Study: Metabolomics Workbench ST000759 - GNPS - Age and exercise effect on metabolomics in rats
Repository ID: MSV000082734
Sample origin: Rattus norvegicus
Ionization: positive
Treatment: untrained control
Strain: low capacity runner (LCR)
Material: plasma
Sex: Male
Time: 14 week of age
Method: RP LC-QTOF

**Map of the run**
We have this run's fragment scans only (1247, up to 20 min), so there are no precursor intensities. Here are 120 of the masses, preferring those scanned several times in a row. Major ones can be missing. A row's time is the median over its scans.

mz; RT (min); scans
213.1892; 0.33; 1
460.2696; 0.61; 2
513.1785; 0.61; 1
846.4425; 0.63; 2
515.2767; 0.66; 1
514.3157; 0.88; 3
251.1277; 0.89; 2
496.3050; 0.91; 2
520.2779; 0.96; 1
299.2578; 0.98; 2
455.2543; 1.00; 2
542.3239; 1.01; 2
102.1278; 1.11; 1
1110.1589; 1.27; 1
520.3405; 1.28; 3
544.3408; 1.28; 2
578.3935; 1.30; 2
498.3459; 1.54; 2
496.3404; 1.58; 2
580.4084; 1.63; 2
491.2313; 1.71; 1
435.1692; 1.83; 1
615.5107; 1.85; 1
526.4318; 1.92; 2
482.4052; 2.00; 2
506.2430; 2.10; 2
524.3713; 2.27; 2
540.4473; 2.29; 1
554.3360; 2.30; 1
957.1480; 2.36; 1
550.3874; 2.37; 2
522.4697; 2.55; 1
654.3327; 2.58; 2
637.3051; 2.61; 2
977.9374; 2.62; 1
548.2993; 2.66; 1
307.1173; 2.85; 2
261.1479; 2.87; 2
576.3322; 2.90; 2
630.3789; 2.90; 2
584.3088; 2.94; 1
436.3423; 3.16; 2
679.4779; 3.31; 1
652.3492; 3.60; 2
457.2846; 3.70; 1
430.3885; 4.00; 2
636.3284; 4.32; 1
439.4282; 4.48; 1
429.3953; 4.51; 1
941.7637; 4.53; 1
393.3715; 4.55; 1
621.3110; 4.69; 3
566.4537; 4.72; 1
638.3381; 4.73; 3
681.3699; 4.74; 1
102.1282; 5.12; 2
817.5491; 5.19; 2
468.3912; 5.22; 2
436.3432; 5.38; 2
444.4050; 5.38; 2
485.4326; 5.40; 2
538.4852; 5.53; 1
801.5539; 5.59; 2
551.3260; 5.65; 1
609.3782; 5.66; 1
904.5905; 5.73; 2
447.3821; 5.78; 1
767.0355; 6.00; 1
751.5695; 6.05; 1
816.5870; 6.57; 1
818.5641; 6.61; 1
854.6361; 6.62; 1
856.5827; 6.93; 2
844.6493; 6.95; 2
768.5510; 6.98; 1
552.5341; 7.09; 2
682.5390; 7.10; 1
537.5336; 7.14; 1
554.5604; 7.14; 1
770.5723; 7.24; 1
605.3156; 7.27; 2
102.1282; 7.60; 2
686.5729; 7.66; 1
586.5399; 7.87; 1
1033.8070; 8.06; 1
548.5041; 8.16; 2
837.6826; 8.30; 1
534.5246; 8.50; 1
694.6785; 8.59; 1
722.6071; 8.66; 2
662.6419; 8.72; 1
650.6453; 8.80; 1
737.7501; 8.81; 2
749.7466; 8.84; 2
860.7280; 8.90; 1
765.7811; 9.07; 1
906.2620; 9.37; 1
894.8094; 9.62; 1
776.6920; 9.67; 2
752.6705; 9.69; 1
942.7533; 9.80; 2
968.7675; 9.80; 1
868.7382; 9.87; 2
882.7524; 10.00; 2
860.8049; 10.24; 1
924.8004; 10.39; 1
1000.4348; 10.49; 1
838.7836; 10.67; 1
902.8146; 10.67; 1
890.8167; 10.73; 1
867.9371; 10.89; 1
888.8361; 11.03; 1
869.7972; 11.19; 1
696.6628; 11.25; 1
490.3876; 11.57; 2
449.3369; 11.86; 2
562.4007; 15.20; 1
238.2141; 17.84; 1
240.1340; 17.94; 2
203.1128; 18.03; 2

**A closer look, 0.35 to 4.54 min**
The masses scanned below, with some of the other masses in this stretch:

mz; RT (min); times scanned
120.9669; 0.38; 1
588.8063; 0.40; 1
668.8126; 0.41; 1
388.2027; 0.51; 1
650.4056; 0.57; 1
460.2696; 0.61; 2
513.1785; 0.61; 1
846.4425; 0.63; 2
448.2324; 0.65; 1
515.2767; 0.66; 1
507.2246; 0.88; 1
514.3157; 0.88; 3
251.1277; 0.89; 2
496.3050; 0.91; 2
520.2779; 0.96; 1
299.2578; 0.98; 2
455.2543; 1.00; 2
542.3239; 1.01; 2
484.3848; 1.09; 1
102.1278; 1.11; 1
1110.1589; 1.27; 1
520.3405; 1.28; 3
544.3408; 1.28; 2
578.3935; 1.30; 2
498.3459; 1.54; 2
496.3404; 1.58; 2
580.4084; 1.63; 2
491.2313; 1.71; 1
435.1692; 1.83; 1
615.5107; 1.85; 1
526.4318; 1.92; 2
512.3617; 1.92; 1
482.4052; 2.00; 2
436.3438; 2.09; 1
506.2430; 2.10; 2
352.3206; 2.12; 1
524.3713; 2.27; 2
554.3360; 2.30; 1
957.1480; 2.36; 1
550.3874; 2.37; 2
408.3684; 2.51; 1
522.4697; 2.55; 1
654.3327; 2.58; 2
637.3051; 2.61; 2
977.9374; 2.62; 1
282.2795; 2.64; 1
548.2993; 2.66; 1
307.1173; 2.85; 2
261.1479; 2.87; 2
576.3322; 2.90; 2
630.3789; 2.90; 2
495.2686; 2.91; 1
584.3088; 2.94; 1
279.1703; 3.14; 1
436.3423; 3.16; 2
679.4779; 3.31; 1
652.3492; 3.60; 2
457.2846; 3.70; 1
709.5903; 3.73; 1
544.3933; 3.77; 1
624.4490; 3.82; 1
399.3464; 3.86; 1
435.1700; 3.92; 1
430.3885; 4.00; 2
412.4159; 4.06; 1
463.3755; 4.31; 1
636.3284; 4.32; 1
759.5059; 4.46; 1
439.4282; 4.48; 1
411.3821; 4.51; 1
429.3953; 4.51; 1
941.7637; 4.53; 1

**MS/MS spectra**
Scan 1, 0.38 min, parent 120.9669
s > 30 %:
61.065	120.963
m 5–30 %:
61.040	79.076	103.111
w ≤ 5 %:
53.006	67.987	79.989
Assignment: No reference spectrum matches. Formula: undetermined.

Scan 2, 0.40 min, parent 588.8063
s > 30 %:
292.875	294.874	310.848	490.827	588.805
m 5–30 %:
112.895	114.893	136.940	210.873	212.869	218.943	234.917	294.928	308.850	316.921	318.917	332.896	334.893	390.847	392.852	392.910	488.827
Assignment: Likely inorganic or metal-containing ion.

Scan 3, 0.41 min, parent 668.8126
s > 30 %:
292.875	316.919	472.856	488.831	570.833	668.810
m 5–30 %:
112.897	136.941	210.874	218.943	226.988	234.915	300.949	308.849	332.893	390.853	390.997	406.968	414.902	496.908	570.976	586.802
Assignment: Likely inorganic or metal-containing ion.

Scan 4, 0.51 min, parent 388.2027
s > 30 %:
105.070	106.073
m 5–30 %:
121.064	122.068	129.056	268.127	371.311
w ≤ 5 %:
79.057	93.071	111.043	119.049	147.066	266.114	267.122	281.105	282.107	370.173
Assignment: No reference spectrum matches. Formula: undetermined. Fragments with one fitting formula: 129.056 C6H9O3+, 105.070 C8H9+.

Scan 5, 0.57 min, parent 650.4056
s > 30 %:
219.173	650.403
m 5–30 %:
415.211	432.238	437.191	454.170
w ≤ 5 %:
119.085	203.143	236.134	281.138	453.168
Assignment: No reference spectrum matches. Tentative formulas, best first: C39H56NO7+, score 0.24. Fragments with one fitting formula: 119.085 C9H11+.

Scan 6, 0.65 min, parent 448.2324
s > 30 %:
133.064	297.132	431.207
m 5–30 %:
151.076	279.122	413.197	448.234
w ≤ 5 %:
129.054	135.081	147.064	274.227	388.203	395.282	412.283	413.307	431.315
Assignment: Ion C24H34NO7+, likely [M+NH4]+ of C24H30O7; structure open.
Peak formulas, by exact mass:
  129.054 = C6H9O3+
  133.064 = C9H9O+
  151.076 = C9H11O2+
  279.122 = C15H19O5+
  297.132 = C15H21O6+
  413.197 = C24H29O6+ (H2O + NH3 lost)
  431.207 = C24H31O7+ (NH3 lost)
  448.234 = C24H34NO7+ precursor

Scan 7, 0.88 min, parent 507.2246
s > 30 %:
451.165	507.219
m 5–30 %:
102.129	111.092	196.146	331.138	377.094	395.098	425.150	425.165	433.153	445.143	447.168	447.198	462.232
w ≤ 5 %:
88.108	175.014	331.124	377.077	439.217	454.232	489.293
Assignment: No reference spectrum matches. Formula: undetermined. Precursor loses C4H8 to 451.165. Fragments with one fitting formula: 111.092 C6H11N2+, 102.129 C6H16N+.

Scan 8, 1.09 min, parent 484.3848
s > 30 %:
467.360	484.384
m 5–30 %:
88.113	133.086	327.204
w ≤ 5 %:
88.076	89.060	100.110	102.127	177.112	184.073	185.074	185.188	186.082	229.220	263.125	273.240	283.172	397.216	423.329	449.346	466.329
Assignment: Composition C24H54NO8+; not identified further. Likely class: Organooxygen compounds.
Peak formulas, by exact mass:
  89.060 = C4H9O2+
  133.086 = C6H13O3+
  177.112 = C8H17O4+
  327.204 = C14H31O8+
  467.360 = C24H51O8+ (NH3 lost)
  484.384 = C24H54NO8+ precursor

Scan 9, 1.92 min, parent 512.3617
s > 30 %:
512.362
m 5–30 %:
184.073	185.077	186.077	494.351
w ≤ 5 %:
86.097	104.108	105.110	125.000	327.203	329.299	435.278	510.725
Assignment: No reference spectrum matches. Formula: undetermined. Precursor loses H2O to 494.351. Fragments with one fitting formula: 104.108 C5H14NO+, 86.097 C5H12N+.

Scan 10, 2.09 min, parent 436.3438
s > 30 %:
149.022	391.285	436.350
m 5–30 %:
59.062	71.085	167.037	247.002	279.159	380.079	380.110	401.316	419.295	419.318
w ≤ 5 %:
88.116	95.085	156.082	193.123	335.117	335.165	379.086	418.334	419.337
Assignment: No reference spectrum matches. Formula: undetermined. Precursor loses NH3 to 419.318, C2H7N to 391.285. Fragments with one fitting formula: 95.085 C7H11+, 71.085 C5H11+.

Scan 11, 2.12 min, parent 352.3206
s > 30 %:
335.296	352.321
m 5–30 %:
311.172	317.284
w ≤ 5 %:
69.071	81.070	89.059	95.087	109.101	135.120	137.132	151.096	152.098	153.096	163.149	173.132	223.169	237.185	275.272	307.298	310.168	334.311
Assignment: Composition C22H42NO2+; not identified further.
Peak formulas, by exact mass:
  69.071 = C5H9+
  81.070 = C6H9+
  95.087 = C7H11+
  109.101 = C8H13+
  137.132 = C10H17+
  223.169 = C14H23O2+
  237.185 = C15H25O2+
  275.272 = C20H35+ (C2H7NO2 lost)
  317.284 = C22H37O+ (H2O + NH3 lost)
  334.311 = C22H40NO+ (H2O lost)
  335.296 = C22H39O2+ (NH3 lost)
  352.321 = C22H42NO2+ precursor

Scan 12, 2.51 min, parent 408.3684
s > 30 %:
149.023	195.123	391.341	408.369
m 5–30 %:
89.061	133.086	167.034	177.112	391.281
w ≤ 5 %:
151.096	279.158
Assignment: Ion C22H50NO5+, likely [M+NH4]+ of C22H46O5; structure open. Likely class: Organooxygen compounds.
Peak formulas, by exact mass:
  195.123 = C8H19O5+
  391.341 = C22H47O5+ (NH3 lost)
  408.369 = C22H50NO5+ precursor
Chance of each structure for C22H46O5 [M+NH4]+:
  55% 2-[2-[2-(2-tetradecoxyethoxy)ethoxy]ethoxy]ethanol, CCCCCCCCCCCCCCOCCOCCOCCOCCO
  45% something else

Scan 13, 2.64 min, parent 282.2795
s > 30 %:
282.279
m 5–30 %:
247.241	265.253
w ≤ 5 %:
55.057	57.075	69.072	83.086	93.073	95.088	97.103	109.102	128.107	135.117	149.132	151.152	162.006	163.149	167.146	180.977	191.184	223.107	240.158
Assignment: Ion C18H36NO+, likely [M+H]+ of C18H35NO; structure open. Likely class: Fatty Acyls.
Peak formulas, by exact mass:
  83.086 = C6H11+
  109.102 = C8H13+
  128.107 = C7H14NO+
  135.117 = C10H15+
  149.132 = C11H17+
  247.241 = C18H31+ (H2O + NH3 lost)
  265.253 = C18H33O+ (NH3 lost)
  282.279 = C18H36NO+ precursor

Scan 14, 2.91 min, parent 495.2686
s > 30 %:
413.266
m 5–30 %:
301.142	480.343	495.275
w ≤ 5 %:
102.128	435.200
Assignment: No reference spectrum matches. Tentative formulas, best first: C25H39N2O8+, score 0.09.

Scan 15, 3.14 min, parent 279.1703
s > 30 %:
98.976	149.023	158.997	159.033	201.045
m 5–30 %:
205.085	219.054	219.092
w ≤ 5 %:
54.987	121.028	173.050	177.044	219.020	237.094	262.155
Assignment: Ion formula probably C15H23N2O3+. This spectrum alone may not be enough to confirm it. Some main peaks are unassigned, so the spectrum may be mixed.

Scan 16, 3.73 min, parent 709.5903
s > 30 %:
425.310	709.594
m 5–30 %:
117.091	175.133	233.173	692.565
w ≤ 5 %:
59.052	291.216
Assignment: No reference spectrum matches. Formula: undetermined. Precursor loses NH3 to 692.565. Fragments with one fitting formula: 117.091 C6H13O2+.

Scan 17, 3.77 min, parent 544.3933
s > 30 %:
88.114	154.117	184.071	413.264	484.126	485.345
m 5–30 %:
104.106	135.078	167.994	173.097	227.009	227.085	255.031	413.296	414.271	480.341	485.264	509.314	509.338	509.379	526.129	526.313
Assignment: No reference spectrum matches. Formula: undetermined. Fragments with one fitting formula: 104.106 C5H14NO+.

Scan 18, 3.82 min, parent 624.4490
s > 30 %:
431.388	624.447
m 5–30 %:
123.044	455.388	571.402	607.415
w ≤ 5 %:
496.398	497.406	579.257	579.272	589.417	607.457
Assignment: Ion C35H62NO8+, likely [M+NH4]+ of C35H58O8; structure open.
Peak formulas, by exact mass:
  123.044 = C7H7O2+
  431.388 = C29H51O2+
  455.388 = C31H51O2+
  496.398 = C29H54NO5+
  571.402 = C35H55O6+ (2 H2O + NH3 lost)
  624.447 = C35H62NO8+ precursor
Chance of each structure for C35H58O8 [M+NH4]+:
  21% CCCCCCCCCCCCCCCCCCCCCC=Cc1cc(O)cc(OC2OC(C(=O)O)C(O)C(O)C2O)c1 (in silico)
  79% something else

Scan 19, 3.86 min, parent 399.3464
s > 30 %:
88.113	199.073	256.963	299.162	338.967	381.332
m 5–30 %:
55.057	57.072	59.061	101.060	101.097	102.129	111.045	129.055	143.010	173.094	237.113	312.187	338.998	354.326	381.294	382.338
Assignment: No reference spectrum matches. Formula: undetermined. Precursor loses CH3NO to 354.326. Fragments with one fitting formula: 111.045 C6H7O2+, 102.129 C6H16N+, 101.097 C6H13O+, 59.061 C2H7N2+.

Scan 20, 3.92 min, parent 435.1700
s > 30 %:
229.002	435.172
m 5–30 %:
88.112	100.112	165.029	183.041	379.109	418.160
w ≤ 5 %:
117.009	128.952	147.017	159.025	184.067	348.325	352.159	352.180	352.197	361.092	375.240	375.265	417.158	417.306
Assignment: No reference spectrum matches. Formula: undetermined. Precursor loses C4H8 to 379.109. Fragments with one fitting formula: 100.112 C6H14N+, 88.112 C5H14N+.

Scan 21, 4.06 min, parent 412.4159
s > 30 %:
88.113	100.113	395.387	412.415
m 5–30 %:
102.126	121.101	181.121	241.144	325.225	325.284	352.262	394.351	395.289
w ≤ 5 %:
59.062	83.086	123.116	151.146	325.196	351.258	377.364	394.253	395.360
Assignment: Composition C26H54NO2+; not identified further.
Peak formulas, by exact mass:
  88.113 = C5H14N+
  100.113 = C6H14N+
  121.101 = C9H13+
  395.387 = C26H51O2+ (NH3 lost)
  412.415 = C26H54NO2+ precursor

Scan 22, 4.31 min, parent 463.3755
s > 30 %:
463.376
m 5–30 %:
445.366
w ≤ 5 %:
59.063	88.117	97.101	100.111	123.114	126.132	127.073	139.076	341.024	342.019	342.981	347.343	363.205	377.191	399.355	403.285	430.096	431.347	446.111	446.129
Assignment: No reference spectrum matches. Tentative formulas, best first: C29H51O4+, score 0.27; C24H51N2O6+, score 0.24. Precursor loses H2O to 445.366. Fragments with one fitting formula: 97.101 C7H13+.

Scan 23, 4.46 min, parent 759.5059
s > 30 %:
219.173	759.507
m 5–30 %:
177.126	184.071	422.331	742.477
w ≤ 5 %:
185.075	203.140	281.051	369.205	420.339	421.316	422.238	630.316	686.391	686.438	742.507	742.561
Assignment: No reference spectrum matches. Tentative formulas, best first: C45H67N4O6+, score 0.14. Precursor loses NH3 to 742.477.

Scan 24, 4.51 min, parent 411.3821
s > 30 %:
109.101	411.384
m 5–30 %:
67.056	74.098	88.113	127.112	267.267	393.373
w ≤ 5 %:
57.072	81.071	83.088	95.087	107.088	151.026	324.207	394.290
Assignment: Composition C26H51O3+; not identified further. This ion alone may not settle the call.
Peak formulas, by exact mass:
  109.101 = C8H13+
  127.112 = C8H15O+
  267.267 = C18H35O+
  393.373 = C26H49O2+ (H2O lost)
  411.384 = C26H51O3+ precursor

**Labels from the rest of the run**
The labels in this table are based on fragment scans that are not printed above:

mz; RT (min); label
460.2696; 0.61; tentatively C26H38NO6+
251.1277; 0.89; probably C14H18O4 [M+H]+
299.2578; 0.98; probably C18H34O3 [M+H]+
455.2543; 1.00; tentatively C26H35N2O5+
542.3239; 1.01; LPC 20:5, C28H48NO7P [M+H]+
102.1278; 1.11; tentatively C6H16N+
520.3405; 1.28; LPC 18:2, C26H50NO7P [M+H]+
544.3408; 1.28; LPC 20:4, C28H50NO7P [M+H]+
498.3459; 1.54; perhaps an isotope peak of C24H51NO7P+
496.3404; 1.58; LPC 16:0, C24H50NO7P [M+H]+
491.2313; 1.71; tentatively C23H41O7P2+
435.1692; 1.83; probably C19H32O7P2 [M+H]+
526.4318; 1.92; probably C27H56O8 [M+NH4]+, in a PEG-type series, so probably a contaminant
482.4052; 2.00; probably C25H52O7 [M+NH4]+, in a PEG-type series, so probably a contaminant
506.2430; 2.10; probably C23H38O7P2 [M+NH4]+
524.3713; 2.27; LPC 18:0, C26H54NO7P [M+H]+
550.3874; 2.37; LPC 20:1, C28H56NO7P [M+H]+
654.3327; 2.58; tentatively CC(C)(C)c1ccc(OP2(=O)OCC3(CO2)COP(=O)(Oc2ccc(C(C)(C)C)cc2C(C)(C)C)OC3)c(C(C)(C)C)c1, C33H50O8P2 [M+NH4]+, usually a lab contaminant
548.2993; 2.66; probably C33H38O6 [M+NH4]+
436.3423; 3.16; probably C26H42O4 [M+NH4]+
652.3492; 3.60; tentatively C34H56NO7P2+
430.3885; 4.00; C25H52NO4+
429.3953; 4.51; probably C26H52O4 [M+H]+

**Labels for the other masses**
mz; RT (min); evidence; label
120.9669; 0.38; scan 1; not assigned
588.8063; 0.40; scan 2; probably an inorganic or metal-containing ion
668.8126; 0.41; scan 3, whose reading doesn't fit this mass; not assigned
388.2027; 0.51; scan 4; not assigned
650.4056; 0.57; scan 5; not assigned
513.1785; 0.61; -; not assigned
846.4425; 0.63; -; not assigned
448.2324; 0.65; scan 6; probably C24H30O7 [M+NH4]+
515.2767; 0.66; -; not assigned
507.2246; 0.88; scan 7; not assigned
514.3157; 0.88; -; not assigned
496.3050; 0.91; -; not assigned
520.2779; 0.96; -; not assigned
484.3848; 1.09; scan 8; C24H54NO8+
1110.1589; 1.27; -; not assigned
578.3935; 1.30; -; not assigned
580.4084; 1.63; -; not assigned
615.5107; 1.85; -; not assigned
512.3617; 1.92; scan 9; not assigned
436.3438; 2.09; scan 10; not assigned
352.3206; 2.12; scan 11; C22H42NO2+
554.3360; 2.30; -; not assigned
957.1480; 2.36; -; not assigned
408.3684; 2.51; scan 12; probably C22H46O5 [M+NH4]+, in a PEG-type series, so probably a contaminant
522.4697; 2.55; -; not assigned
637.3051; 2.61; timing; probably [M+H]+ of the molecule that gives 654.3327 (C33H50O8P2), usually a lab contaminant
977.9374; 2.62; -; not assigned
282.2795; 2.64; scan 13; probably C18H35NO [M+H]+
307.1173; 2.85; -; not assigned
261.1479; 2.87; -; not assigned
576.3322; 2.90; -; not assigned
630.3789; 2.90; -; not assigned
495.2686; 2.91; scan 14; not assigned
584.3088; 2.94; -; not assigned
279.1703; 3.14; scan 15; tentatively C15H23N2O3+ (the spectrum may be mixed)
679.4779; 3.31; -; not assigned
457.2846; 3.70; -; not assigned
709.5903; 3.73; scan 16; not assigned
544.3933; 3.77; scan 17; not assigned
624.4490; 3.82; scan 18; probably C35H58O8 [M+NH4]+
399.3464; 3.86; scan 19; not assigned
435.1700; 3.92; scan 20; not assigned
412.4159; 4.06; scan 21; C26H54NO2+
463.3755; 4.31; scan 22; not assigned
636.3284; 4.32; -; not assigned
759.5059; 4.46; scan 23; not assigned
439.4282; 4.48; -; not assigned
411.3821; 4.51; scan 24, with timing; probably [M+H-H2O]+ of the molecule that gives 429.3953 (C26H52O4)
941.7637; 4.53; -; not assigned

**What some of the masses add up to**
- At 2.58 min, 2 masses probably come from one molecule, tentatively CC(C)(C)c1ccc(OP2(=O)OCC3(CO2)COP(=O)(Oc2ccc(C(C)(C)C)cc2C(C)(C)C)OC3)c(C(C)(C)C)c1 (C33H50O8P2), usually a lab contaminant: 654.3327 [M+NH4]+ and 637.3051 [M+H]+.
- At 4.51 min, 2 masses probably come from one molecule, C26H52O4: 429.3953 [M+H]+ and 411.3821 [M+H-H2O]+.